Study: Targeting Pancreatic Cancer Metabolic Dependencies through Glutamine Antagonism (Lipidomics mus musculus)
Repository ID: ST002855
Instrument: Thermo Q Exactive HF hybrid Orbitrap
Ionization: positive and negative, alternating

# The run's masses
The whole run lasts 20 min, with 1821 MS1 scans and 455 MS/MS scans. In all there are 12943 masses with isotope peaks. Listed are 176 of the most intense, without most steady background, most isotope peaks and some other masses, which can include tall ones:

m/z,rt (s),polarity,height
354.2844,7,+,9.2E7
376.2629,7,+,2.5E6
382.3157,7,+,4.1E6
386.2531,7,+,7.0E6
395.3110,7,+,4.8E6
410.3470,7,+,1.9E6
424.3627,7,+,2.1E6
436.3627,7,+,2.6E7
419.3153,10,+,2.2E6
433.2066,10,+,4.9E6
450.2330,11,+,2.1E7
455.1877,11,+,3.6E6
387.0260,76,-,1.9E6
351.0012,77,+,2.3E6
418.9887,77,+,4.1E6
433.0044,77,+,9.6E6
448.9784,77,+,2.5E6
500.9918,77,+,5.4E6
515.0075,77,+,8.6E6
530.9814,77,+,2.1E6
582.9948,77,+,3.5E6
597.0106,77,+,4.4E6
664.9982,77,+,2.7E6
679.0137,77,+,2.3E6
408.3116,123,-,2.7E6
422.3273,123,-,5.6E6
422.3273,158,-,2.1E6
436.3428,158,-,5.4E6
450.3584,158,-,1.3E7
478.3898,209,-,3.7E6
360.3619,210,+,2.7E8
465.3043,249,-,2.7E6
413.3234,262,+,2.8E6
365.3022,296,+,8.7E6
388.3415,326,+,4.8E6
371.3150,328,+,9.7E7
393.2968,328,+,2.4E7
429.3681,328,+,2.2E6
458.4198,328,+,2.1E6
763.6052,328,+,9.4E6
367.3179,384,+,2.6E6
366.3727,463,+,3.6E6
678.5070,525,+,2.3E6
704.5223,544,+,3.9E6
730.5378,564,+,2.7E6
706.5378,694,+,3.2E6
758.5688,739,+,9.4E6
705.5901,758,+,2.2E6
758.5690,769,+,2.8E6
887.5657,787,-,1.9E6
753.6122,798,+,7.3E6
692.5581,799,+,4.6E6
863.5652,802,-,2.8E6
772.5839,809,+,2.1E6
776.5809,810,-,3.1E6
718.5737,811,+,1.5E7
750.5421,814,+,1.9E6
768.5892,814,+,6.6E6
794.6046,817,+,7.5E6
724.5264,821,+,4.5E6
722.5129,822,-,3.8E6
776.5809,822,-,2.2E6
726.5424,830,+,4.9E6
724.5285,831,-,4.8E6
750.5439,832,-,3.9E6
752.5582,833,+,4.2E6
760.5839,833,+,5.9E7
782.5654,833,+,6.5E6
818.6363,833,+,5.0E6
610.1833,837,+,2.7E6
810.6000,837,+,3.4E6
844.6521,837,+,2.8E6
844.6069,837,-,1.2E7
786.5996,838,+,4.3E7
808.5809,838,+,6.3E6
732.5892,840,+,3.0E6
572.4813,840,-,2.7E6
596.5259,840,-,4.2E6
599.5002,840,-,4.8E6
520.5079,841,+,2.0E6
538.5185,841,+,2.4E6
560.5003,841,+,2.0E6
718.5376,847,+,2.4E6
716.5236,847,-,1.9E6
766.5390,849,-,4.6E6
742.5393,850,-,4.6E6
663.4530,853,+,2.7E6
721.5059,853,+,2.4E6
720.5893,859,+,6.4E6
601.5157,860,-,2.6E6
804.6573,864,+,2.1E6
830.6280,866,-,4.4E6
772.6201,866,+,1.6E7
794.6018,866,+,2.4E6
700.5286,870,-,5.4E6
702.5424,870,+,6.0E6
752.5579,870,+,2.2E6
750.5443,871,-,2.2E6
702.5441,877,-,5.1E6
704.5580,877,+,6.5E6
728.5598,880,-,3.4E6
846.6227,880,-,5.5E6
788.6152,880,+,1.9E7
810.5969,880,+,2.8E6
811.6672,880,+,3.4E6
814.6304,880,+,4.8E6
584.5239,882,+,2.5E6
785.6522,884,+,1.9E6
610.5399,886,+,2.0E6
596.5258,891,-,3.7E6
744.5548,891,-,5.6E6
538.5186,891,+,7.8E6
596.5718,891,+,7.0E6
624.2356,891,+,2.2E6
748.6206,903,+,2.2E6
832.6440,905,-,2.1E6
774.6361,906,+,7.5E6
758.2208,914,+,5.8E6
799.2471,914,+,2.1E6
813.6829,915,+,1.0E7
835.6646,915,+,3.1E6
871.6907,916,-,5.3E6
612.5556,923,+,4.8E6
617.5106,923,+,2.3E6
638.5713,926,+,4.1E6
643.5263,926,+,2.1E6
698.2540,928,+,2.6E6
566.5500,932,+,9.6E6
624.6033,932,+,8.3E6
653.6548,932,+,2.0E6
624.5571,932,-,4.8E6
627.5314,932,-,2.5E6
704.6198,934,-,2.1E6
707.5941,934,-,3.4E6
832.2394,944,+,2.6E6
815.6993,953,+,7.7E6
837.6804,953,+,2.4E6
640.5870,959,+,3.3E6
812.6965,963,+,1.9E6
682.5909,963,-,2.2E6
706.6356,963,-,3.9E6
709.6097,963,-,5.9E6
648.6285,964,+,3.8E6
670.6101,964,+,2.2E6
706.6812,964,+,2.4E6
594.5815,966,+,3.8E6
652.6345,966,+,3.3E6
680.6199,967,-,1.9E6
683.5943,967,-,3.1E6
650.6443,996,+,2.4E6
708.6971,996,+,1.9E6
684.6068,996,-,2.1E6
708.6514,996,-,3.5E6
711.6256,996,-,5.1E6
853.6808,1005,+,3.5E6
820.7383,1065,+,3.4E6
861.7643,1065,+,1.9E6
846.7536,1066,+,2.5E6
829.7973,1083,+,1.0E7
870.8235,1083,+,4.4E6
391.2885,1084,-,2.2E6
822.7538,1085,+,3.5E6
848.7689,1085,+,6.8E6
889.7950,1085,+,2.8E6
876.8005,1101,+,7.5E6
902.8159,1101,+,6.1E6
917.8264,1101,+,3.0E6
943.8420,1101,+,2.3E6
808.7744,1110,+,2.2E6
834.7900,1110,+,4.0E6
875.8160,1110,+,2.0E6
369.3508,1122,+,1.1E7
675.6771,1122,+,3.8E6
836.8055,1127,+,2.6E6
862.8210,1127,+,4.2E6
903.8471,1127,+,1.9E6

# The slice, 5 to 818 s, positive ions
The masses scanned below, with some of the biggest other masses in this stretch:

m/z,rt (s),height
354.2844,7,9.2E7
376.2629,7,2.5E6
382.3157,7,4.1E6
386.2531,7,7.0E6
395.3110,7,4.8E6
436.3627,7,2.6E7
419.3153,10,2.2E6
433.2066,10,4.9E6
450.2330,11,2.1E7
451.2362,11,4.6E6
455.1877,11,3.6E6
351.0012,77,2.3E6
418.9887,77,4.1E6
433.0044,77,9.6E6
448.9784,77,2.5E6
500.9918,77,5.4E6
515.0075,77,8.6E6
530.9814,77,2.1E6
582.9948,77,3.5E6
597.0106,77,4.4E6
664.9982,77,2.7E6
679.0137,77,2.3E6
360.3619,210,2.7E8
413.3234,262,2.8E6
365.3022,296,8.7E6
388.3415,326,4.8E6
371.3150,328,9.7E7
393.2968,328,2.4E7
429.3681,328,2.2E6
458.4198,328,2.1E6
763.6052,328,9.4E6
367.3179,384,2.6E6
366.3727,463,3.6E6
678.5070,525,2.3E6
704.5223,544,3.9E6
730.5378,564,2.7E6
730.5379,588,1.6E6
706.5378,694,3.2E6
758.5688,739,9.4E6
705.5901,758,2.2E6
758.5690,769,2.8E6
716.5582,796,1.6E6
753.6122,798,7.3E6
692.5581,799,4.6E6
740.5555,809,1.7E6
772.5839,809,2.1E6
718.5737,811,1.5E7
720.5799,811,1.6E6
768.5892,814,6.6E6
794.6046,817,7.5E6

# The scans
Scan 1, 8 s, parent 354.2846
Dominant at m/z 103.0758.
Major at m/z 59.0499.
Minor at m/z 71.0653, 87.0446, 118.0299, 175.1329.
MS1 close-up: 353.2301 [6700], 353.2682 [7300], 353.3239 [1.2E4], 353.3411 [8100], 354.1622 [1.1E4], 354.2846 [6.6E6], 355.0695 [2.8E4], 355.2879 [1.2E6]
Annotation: Ion C17H40NO6+, likely [M+NH4]+ of C17H36O6; structure open. Likely class: Organooxygen compounds.
Ranked candidates for C17H36O6 [M+NH4]+:
0.42 CCCCOCCOCCOCOCCOCCOCCCC
0.58 not listed
Annotated peaks:
59.0499: C3H7O+
87.0446: C4H7O2+
103.0758: C5H11O2+
175.1329: C9H19O3+

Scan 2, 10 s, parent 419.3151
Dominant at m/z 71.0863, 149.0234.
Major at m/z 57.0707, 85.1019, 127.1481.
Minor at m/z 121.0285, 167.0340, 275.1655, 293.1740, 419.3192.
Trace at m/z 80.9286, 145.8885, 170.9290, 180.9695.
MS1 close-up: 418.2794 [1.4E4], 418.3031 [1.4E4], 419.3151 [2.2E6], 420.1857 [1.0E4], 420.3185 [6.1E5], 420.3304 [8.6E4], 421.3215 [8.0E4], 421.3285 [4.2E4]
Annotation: Neutral formula C26H42O4 ([M+H]+); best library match Bis(3,5,5-trimethylhexyl) phthalate, SMILES CC(CCOC(=O)c1ccccc1C(=O)OCCC(C)CC(C)(C)C)CC(C)(C)C. Stereochemistry is not determined.
Annotated peaks:
57.0707: C4H9+
71.0863: C5H11+
85.1019: C6H13+
127.1481: C9H19+
149.0234: C8H5O3+
167.0340: C8H7O4+
275.1655: C17H23O3+
419.3192: C26H43O4+ precursor

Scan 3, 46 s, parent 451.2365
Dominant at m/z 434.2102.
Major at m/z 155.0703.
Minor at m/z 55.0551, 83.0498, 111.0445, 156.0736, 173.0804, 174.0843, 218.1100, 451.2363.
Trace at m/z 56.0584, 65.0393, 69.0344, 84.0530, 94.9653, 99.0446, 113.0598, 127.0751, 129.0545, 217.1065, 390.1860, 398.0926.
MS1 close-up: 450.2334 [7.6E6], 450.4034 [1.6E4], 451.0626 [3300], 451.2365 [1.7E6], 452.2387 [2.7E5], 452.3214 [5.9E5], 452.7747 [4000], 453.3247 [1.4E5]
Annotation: Composition C20H36NO10+; not identified further. What was isolated is the M+1 isotope of that ion.

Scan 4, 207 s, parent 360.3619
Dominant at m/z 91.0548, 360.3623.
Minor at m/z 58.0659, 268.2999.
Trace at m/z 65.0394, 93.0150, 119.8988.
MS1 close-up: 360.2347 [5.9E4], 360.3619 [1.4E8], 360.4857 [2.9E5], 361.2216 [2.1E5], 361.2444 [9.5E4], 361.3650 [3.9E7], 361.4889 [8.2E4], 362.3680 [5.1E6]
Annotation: Cetalkonium, CCCCCCCCCCCCCCCC[N+](C)(C)Cc1ccccc1 or a close isomer (C25H46N, [M]+). Likely class: Benzene and substituted derivatives.
Annotated peaks:
58.0659: C3H8N+
65.0394: C5H5+
91.0548: C7H7+
360.3623: C25H46N+ precursor

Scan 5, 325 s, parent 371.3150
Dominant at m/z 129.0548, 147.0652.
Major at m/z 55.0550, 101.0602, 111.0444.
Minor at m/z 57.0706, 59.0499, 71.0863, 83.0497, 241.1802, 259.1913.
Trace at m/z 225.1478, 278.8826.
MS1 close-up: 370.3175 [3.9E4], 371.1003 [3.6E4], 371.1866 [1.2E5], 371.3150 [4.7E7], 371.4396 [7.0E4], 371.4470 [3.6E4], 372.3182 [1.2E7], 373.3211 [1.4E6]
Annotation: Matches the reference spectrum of Di(2-ethylhexyl) adipate. Formula C22H42O4, ion [M+H]+, structure C(CCCC(=O)OCC(CC)CCCC)C(=O)OCC(CC)CCCC. Belongs to Fatty Acyls.
Annotated peaks:
55.0550: C4H7+
57.0706: C4H9+ (piece *CCCC)
59.0499: C3H7O+
71.0863: C5H11+
83.0497: C5H7O+
101.0602: C5H9O2+
111.0444: C6H7O2+
129.0548: C6H9O3+
147.0652: C6H11O4+
241.1802: C14H25O3+ (piece *C(=O)CCCCC(=O)OCC(CC)CCCC)
259.1913: C14H27O4+ (piece *OC(=O)CCCCC(=O)OCC(CC)CCCC)

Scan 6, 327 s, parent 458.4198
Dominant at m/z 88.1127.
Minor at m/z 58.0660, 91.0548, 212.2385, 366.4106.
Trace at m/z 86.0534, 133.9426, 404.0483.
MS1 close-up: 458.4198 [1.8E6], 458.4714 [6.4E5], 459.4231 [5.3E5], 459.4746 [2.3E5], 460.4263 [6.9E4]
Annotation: Ion formula probably C27H56NO4+.
Annotated peaks:
58.0660: C3H8N+
88.1127: C5H14N+
91.0548: C7H7+
212.2385: C14H30N+
366.4106: C25H52N+ (C2H4O4 lost)

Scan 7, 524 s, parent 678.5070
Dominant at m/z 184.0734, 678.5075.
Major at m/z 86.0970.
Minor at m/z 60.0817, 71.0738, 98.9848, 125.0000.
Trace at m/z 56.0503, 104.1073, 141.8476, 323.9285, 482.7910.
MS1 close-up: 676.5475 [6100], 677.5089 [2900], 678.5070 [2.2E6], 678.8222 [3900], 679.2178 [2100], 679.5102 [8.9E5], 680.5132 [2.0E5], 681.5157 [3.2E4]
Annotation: [M+H]+ of PC 28:0, C36H72NO8P (rule-based lipid annotation). Only the total of carbons and double bonds is known.
Annotated peaks:
60.0817: C3H10N+
86.0970: C5H12N+
98.9848: H4O4P+
125.0000: C2H6O4P+
184.0734: C5H15NO4P+
678.5075: C36H73NO8P+ precursor

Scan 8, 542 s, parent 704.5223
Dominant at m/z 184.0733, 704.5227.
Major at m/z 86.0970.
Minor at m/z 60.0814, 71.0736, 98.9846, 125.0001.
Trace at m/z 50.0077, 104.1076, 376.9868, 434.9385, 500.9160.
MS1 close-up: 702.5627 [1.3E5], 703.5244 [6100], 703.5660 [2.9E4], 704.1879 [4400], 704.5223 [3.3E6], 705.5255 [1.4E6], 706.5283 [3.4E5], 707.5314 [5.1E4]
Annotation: phosphatidylcholine; PC 30:1; C38H74NO8P; [M+H]+. Only the total of carbons and double bonds is known.
Annotated peaks:
60.0814: C3H10N+
86.0970: C5H12N+
98.9846: H4O4P+
125.0001: C2H6O4P+
184.0733: C5H15NO4P+
704.5227: C38H75NO8P+ precursor

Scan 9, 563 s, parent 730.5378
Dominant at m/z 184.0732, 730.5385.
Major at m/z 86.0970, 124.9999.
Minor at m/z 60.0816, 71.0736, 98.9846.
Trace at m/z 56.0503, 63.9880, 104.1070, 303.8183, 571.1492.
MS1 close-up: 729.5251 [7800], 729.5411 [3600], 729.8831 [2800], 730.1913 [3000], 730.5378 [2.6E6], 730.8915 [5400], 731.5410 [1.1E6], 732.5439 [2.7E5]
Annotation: [M+H]+ of PC 32:2, C40H76NO8P (rule-based lipid annotation). Only the total of carbons and double bonds is known.
Annotated peaks:
60.0816: C3H10N+
86.0970: C5H12N+
98.9846: H4O4P+
124.9999: C2H6O4P+
184.0732: C5H15NO4P+
730.5385: C40H77NO8P+ precursor

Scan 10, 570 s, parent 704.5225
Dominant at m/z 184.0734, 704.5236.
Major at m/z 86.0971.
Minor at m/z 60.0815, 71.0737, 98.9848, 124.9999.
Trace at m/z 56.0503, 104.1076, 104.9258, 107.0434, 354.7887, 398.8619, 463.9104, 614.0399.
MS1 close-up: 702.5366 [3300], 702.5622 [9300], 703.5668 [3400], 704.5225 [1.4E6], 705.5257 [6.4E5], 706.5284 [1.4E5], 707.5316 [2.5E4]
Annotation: Lipid: PC 30:1 (C38H74NO8P, [M+H]+).
Annotated peaks:
60.0815: C3H10N+
86.0971: C5H12N+
98.9848: H4O4P+
124.9999: C2H6O4P+
184.0734: C5H15NO4P+
704.5236: C38H75NO8P+ precursor

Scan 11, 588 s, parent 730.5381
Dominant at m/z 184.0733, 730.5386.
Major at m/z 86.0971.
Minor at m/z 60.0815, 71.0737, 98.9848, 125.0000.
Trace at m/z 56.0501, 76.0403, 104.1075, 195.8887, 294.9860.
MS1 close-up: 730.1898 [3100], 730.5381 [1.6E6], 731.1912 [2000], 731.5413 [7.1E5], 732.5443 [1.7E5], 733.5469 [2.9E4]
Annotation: Lipid: PC 32:2 (C40H76NO8P, [M+H]+). Only the total of carbons and double bonds is known.
Annotated peaks:
60.0815: C3H10N+
86.0971: C5H12N+
98.9848: H4O4P+
125.0000: C2H6O4P+
184.0733: C5H15NO4P+
730.5386: C40H77NO8P+ precursor

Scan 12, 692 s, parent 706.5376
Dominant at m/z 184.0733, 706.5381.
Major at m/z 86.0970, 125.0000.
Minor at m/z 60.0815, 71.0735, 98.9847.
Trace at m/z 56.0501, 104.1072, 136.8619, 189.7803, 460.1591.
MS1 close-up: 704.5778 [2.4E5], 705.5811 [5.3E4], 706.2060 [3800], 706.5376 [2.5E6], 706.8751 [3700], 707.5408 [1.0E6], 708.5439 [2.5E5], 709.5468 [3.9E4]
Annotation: [M+H]+ of PC 30:0, C38H76NO8P (rule-based lipid annotation). Only the total of carbons and double bonds is known.
Annotated peaks:
60.0815: C3H10N+
86.0970: C5H12N+
98.9847: H4O4P+
125.0000: C2H6O4P+
184.0733: C5H15NO4P+
706.5381: C38H77NO8P+ precursor

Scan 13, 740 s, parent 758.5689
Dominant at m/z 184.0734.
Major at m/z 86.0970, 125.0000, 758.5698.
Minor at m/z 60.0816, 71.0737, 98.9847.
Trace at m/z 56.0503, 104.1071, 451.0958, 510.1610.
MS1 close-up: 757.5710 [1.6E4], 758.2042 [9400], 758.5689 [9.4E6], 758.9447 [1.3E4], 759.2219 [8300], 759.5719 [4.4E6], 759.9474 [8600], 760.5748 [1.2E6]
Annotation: [M+H]+ of PC 34:2, C42H80NO8P (rule-based lipid annotation). Only the total of carbons and double bonds is known.
Annotated peaks:
60.0816: C3H10N+
86.0970: C5H12N+
98.9847: H4O4P+
125.0000: C2H6O4P+
184.0734: C5H15NO4P+
758.5698: C42H81NO8P+ precursor

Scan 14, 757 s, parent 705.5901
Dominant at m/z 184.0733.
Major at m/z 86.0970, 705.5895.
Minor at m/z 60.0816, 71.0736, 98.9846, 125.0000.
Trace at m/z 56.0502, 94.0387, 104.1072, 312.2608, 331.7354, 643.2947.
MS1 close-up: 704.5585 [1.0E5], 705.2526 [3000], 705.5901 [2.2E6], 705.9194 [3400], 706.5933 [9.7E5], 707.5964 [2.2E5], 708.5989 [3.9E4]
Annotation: Fragments are those of a sphingomyelin. Mass fits SM 34:0;O2, C39H81N2O6P, as [M+H]+. Only the total of carbons and double bonds is known.
Annotated peaks:
60.0816: C3H10N+
86.0970: C5H12N+
98.9846: H4O4P+
125.0000: C2H6O4P+
184.0733: C5H15NO4P+
705.5895: C39H82N2O6P+ precursor

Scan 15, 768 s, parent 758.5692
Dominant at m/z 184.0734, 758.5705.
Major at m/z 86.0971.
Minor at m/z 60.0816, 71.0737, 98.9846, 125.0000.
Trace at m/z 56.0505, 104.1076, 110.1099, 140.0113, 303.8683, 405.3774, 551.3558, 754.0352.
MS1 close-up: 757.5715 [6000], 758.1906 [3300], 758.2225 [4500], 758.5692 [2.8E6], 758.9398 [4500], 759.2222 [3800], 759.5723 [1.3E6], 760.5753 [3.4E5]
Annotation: phosphatidylcholine; PC 34:2; C42H80NO8P; [M+H]+.
Annotated peaks:
60.0816: C3H10N+
86.0971: C5H12N+
98.9846: H4O4P+
125.0000: C2H6O4P+
184.0734: C5H15NO4P+
758.5705: C42H81NO8P+ precursor

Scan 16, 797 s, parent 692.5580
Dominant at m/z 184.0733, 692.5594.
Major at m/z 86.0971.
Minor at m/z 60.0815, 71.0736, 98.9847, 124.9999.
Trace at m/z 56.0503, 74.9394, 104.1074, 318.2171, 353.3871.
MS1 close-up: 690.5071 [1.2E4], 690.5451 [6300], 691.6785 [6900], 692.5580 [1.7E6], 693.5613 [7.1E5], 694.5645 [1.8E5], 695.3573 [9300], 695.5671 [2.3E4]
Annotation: ether phosphatidylcholine; PC O-30:0; C38H78NO7P; [M+H]+.
Annotated peaks:
60.0815: C3H10N+
86.0971: C5H12N+
98.9847: H4O4P+
124.9999: C2H6O4P+
184.0733: C5H15NO4P+
692.5594: C38H79NO7P+ precursor

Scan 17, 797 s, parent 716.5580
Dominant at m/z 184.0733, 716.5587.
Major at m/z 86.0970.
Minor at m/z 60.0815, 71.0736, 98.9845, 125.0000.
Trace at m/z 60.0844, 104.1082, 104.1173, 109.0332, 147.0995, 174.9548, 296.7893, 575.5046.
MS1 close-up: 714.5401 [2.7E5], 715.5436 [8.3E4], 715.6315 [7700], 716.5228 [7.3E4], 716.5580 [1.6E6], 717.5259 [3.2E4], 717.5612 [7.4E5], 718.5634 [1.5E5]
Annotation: Lipid: PC O-32:2 (C40H78NO7P, [M+H]+). Sum composition; the individual chains are not resolved.
Annotated peaks:
60.0815: C3H10N+
86.0970: C5H12N+
98.9845: H4O4P+
125.0000: C2H6O4P+
184.0733: C5H15NO4P+
716.5587: C40H79NO7P+ precursor

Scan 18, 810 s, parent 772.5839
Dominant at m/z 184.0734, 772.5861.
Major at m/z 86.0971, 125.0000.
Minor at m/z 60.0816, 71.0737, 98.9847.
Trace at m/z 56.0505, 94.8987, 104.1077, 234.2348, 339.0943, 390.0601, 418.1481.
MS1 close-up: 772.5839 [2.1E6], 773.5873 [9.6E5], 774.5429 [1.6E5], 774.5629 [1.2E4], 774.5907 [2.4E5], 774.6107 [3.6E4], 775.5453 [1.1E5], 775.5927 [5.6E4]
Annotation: Composition C43H83NO8P+; not identified further. Likely class: Glycerophospholipids.
Annotated peaks:
60.0816: C3H10N+
86.0971: C5H12N+
98.9847: H4O4P+
125.0000: C2H6O4P+
184.0734: C5H15NO4P+
772.5861: C43H83NO8P+ precursor

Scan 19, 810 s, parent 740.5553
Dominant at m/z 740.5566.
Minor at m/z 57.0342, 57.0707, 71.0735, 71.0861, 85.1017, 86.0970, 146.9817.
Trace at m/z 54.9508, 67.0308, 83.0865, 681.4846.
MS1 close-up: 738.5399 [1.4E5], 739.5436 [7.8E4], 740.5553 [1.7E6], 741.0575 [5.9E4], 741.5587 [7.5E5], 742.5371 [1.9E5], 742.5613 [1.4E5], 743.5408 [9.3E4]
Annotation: Lipid PC O-32:1 (C40H80NO7P, [M+Na]+); chains and positions are not fixed. Another ion of the same compound would help confirm this.
Annotated peaks:
57.0342: C3H5O+
57.0707: C4H9+
71.0861: C5H11+
83.0865: C6H11+
85.1017: C6H13+
86.0970: C5H12N+
146.9817: C2H5NaO4P+
681.4846: C37H71NaO7P+ (C3H9N lost)
740.5566: C40H80NNaO7P+ precursor

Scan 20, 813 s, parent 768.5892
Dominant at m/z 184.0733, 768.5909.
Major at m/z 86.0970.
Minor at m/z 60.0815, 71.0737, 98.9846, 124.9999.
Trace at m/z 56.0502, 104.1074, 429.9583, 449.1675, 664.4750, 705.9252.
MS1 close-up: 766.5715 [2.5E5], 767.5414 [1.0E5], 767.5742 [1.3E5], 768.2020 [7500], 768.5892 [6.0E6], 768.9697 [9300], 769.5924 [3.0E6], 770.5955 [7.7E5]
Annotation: Level 3: PC O-36:4 | C44H82NO7P | [M+H]+. Only the total of carbons and double bonds is known.
Annotated peaks:
60.0815: C3H10N+
86.0970: C5H12N+
98.9846: H4O4P+
124.9999: C2H6O4P+
184.0733: C5H15NO4P+
768.5909: C44H83NO7P+ precursor

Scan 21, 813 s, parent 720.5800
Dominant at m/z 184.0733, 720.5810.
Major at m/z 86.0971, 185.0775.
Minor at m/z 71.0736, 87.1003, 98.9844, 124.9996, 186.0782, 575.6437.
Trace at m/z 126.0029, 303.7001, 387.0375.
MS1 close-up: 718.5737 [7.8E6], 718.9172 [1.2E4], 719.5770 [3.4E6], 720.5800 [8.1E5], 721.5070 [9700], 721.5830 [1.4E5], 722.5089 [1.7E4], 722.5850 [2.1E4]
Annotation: Tentatively the lipid PC O-32:1 (C40H80NO7P, [M+H]+). What was isolated is the M+2 isotope of that ion.

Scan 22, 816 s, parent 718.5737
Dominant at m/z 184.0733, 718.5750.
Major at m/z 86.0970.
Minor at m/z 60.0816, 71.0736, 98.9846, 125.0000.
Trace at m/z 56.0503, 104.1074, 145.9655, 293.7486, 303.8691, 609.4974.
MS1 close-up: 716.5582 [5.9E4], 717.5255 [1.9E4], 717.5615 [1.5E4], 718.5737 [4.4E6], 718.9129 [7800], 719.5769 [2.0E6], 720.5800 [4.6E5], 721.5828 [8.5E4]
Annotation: Elutes with scan 19, and together they fit one molecule, C40H80NO7P, as [M+Na]+ there and [M+H]+ here. Lipid: PC O-32:1 (C40H80NO7P, [M+H]+). Only the total of carbons and double bonds is known.
Annotated peaks:
60.0816: C3H10N+
86.0970: C5H12N+
98.9846: H4O4P+
125.0000: C2H6O4P+
184.0733: C5H15NO4P+
718.5750: C40H81NO7P+ precursor

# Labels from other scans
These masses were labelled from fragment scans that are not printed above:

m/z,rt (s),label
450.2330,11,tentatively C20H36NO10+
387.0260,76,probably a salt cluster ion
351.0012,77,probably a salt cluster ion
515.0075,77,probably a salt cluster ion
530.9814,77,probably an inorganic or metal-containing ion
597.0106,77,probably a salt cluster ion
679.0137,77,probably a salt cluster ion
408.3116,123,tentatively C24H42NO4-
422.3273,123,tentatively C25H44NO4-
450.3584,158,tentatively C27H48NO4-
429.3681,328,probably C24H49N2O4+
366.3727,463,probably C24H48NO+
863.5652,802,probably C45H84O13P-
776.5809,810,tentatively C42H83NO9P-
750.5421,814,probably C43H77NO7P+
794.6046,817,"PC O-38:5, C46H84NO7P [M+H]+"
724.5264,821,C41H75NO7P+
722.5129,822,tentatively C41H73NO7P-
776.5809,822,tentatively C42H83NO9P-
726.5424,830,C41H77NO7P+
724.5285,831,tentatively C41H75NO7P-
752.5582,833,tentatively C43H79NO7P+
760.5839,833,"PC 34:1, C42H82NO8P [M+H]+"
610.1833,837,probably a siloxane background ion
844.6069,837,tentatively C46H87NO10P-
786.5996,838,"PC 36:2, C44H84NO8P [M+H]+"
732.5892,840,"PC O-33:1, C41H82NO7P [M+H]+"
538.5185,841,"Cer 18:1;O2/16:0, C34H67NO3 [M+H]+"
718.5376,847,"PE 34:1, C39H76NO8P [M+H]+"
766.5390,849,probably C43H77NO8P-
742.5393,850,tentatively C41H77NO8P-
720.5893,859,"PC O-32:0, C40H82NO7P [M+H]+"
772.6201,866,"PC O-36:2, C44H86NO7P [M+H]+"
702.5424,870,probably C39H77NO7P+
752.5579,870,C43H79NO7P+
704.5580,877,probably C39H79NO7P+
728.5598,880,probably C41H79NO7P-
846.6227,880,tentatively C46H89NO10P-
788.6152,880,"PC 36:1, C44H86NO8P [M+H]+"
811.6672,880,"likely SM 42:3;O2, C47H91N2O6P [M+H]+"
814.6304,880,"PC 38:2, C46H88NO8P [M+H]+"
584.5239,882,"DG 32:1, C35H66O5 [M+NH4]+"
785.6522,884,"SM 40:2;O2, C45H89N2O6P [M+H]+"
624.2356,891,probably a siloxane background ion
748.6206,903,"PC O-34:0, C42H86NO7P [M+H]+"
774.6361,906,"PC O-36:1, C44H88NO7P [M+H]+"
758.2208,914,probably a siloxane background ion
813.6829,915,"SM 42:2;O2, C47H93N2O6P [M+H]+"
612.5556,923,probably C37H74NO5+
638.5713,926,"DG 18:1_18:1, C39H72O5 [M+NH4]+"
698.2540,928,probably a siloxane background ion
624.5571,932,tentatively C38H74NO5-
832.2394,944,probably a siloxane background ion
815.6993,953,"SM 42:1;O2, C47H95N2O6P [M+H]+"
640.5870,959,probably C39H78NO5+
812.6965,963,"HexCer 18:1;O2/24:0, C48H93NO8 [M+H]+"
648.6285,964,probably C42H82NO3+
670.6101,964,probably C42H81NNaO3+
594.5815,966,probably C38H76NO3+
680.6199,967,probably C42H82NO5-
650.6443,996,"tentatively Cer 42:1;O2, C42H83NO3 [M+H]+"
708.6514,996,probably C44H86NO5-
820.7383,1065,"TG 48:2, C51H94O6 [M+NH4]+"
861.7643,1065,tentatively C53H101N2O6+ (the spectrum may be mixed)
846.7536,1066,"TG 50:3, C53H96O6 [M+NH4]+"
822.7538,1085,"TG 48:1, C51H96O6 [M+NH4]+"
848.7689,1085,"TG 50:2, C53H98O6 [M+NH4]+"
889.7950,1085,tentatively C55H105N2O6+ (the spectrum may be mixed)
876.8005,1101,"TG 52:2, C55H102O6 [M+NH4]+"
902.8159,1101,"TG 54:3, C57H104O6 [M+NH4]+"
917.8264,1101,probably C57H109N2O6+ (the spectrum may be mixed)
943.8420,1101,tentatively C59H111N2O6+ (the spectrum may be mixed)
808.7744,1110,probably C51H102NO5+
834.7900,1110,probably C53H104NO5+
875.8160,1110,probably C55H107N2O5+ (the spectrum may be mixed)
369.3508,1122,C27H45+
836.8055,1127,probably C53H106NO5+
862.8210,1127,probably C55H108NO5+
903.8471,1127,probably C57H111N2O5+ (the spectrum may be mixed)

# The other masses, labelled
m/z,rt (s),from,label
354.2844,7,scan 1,probably C17H36O6 [M+NH4]+
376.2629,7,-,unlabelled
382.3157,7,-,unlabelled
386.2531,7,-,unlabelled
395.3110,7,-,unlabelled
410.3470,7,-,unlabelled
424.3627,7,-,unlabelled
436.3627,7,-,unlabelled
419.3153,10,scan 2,"putatively Bis(3,5,5-trimethylhexyl) phthalate or an isomer, C26H42O4 [M+H]+, usually a lab contaminant"
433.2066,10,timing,probably [M+H]+ of the molecule that gives 450.2330 (tentatively C20H32O10)
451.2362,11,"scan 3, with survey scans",probably an isotope peak of 450.2330
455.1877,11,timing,probably [M+Na]+ of the molecule that gives 450.2330 (tentatively C20H32O10)
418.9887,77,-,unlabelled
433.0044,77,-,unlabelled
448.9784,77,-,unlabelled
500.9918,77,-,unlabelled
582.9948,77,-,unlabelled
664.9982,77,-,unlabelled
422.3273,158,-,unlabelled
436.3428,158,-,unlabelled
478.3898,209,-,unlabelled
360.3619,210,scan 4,"Cetalkonium or an isomer, C25H46N [M]+, usually a lab contaminant"
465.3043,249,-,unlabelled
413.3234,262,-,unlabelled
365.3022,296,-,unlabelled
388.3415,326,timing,"probably [M+NH4]+ of the molecule that gives 371.3150 (putatively Di(2-ethylhexyl) adipate), usually a lab contaminant"
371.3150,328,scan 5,"putatively Di(2-ethylhexyl) adipate, C22H42O4 [M+H]+, usually a lab contaminant"
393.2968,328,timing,"probably [M+Na]+ of the molecule that gives 371.3150 (putatively Di(2-ethylhexyl) adipate), usually a lab contaminant"
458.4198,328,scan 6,tentatively C27H56NO4+
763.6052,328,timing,"probably [2M+Na]+ of the molecule that gives 371.3150 (putatively Di(2-ethylhexyl) adipate), usually a lab contaminant"
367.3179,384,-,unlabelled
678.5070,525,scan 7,"PC 28:0, C36H72NO8P [M+H]+"
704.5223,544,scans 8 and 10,"PC 30:1, C38H74NO8P [M+H]+"
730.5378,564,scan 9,"PC 32:2, C40H76NO8P [M+H]+"
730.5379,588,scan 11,"PC 32:2, C40H76NO8P [M+H]+"
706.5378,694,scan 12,"PC 30:0, C38H76NO8P [M+H]+"
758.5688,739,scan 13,"PC 34:2, C42H80NO8P [M+H]+"
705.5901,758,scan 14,"SM 34:0;O2, C39H81N2O6P [M+H]+"
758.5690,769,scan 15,"PC 34:2, C42H80NO8P [M+H]+"
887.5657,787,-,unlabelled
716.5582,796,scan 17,"PC O-32:2, C40H78NO7P [M+H]+"
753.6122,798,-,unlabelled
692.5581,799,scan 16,"PC O-30:0, C38H78NO7P [M+H]+"
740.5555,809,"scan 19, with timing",probably [M+Na]+ of the molecule that gives 718.5737 (PC O-32:1)
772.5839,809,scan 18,C43H83NO8P+
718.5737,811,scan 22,"PC O-32:1, C40H80NO7P [M+H]+"
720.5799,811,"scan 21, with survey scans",probably an isotope peak of 718.5737
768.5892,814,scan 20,"PC O-36:4, C44H82NO7P [M+H]+"
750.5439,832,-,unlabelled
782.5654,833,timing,probably [M+Na]+ of the molecule that gives 760.5839 (PC 34:1)
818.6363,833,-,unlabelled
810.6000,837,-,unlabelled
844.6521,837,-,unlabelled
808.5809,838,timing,probably [M+Na]+ of the molecule that gives 786.5996 (PC 36:2)
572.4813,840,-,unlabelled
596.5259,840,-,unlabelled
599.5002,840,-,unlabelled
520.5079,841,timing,probably [M+H-H2O]+ of the molecule that gives 538.5185 (Cer 18:1;O2/16:0)
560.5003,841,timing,probably [M+Na]+ of the molecule that gives 538.5185 (Cer 18:1;O2/16:0)
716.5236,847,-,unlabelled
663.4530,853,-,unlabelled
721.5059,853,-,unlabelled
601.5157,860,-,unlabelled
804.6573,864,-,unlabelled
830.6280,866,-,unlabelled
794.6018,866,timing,probably [M+Na]+ of the molecule that gives 772.6201 (PC O-36:2)
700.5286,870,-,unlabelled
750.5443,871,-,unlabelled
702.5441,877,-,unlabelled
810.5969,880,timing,probably [M+Na]+ of the molecule that gives 788.6152 (PC 36:1)
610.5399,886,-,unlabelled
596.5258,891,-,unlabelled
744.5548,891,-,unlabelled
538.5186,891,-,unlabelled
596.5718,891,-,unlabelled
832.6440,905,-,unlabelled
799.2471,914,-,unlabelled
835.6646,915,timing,probably [M+Na]+ of the molecule that gives 813.6829 (SM 42:2;O2)
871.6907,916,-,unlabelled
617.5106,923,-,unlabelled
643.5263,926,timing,probably [M+Na]+ of the molecule that gives 638.5713 (DG 18:1_18:1)
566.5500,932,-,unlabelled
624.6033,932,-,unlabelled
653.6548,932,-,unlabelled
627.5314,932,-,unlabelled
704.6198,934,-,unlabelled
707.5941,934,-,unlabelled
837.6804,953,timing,probably [M+Na]+ of the molecule that gives 815.6993 (SM 42:1;O2)
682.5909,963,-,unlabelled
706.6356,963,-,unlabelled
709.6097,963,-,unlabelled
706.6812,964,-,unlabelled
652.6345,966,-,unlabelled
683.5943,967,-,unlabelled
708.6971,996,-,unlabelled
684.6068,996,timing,probably [M+Cl]- of the molecule that gives 708.6514 (C42H83NO3)
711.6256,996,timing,probably [M+NO3]- of the molecule that gives 708.6514 (C42H83NO3)
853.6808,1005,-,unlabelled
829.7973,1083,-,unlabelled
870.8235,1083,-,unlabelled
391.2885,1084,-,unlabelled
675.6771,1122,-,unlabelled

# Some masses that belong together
- At 11 s, 3 masses probably come from one molecule, C20H32O10: 450.2330 [M+NH4]+, 433.2066 [M+H]+ and 455.1877 [M+Na]+.
- At 328 s, 4 masses probably come from one molecule, putatively Di(2-ethylhexyl) adipate (C22H42O4), usually a lab contaminant: 371.3150 [M+H]+, 393.2968 [M+Na]+, 388.3415 [M+NH4]+ and 763.6052 [2M+Na]+.
- At 811 s, 2 masses probably come from one molecule, PC O-32:1 (C40H80NO7P): 718.5737 [M+H]+ and 740.5555 [M+Na]+.
- At 833 s, 2 masses probably come from one molecule, PC 34:1 (C42H82NO8P): 760.5839 [M+H]+ and 782.5654 [M+Na]+.
- At 838 s, 2 masses probably come from one molecule, PC 36:2 (C44H84NO8P): 786.5996 [M+H]+ and 808.5809 [M+Na]+.
- At 841 s, 3 masses probably come from one molecule, Cer 18:1;O2/16:0 (C34H67NO3): 538.5185 [M+H]+, 560.5003 [M+Na]+ and 520.5079 [M+H-H2O]+.
- At 866 s, 2 masses probably come from one molecule, PC O-36:2 (C44H86NO7P): 772.6201 [M+H]+ and 794.6018 [M+Na]+.
- At 880 s, 2 masses probably come from one molecule, PC 36:1 (C44H86NO8P): 788.6152 [M+H]+ and 810.5969 [M+Na]+.
- At 915 s, 2 masses probably come from one molecule, SM 42:2;O2 (C47H93N2O6P): 813.6829 [M+H]+ and 835.6646 [M+Na]+.
- At 926 s, 2 masses probably come from one molecule, DG 18:1_18:1 (C39H72O5): 638.5713 [M+NH4]+ and 643.5263 [M+Na]+.
- At 953 s, 2 masses probably come from one molecule, SM 42:1;O2 (C47H95N2O6P): 815.6993 [M+H]+ and 837.6804 [M+Na]+.
- At 996 s, 3 masses probably come from one molecule, C42H83NO3: 708.6514 [M+CH3COO]-, 684.6068 [M+Cl]- and 711.6256 [M+NO3]-.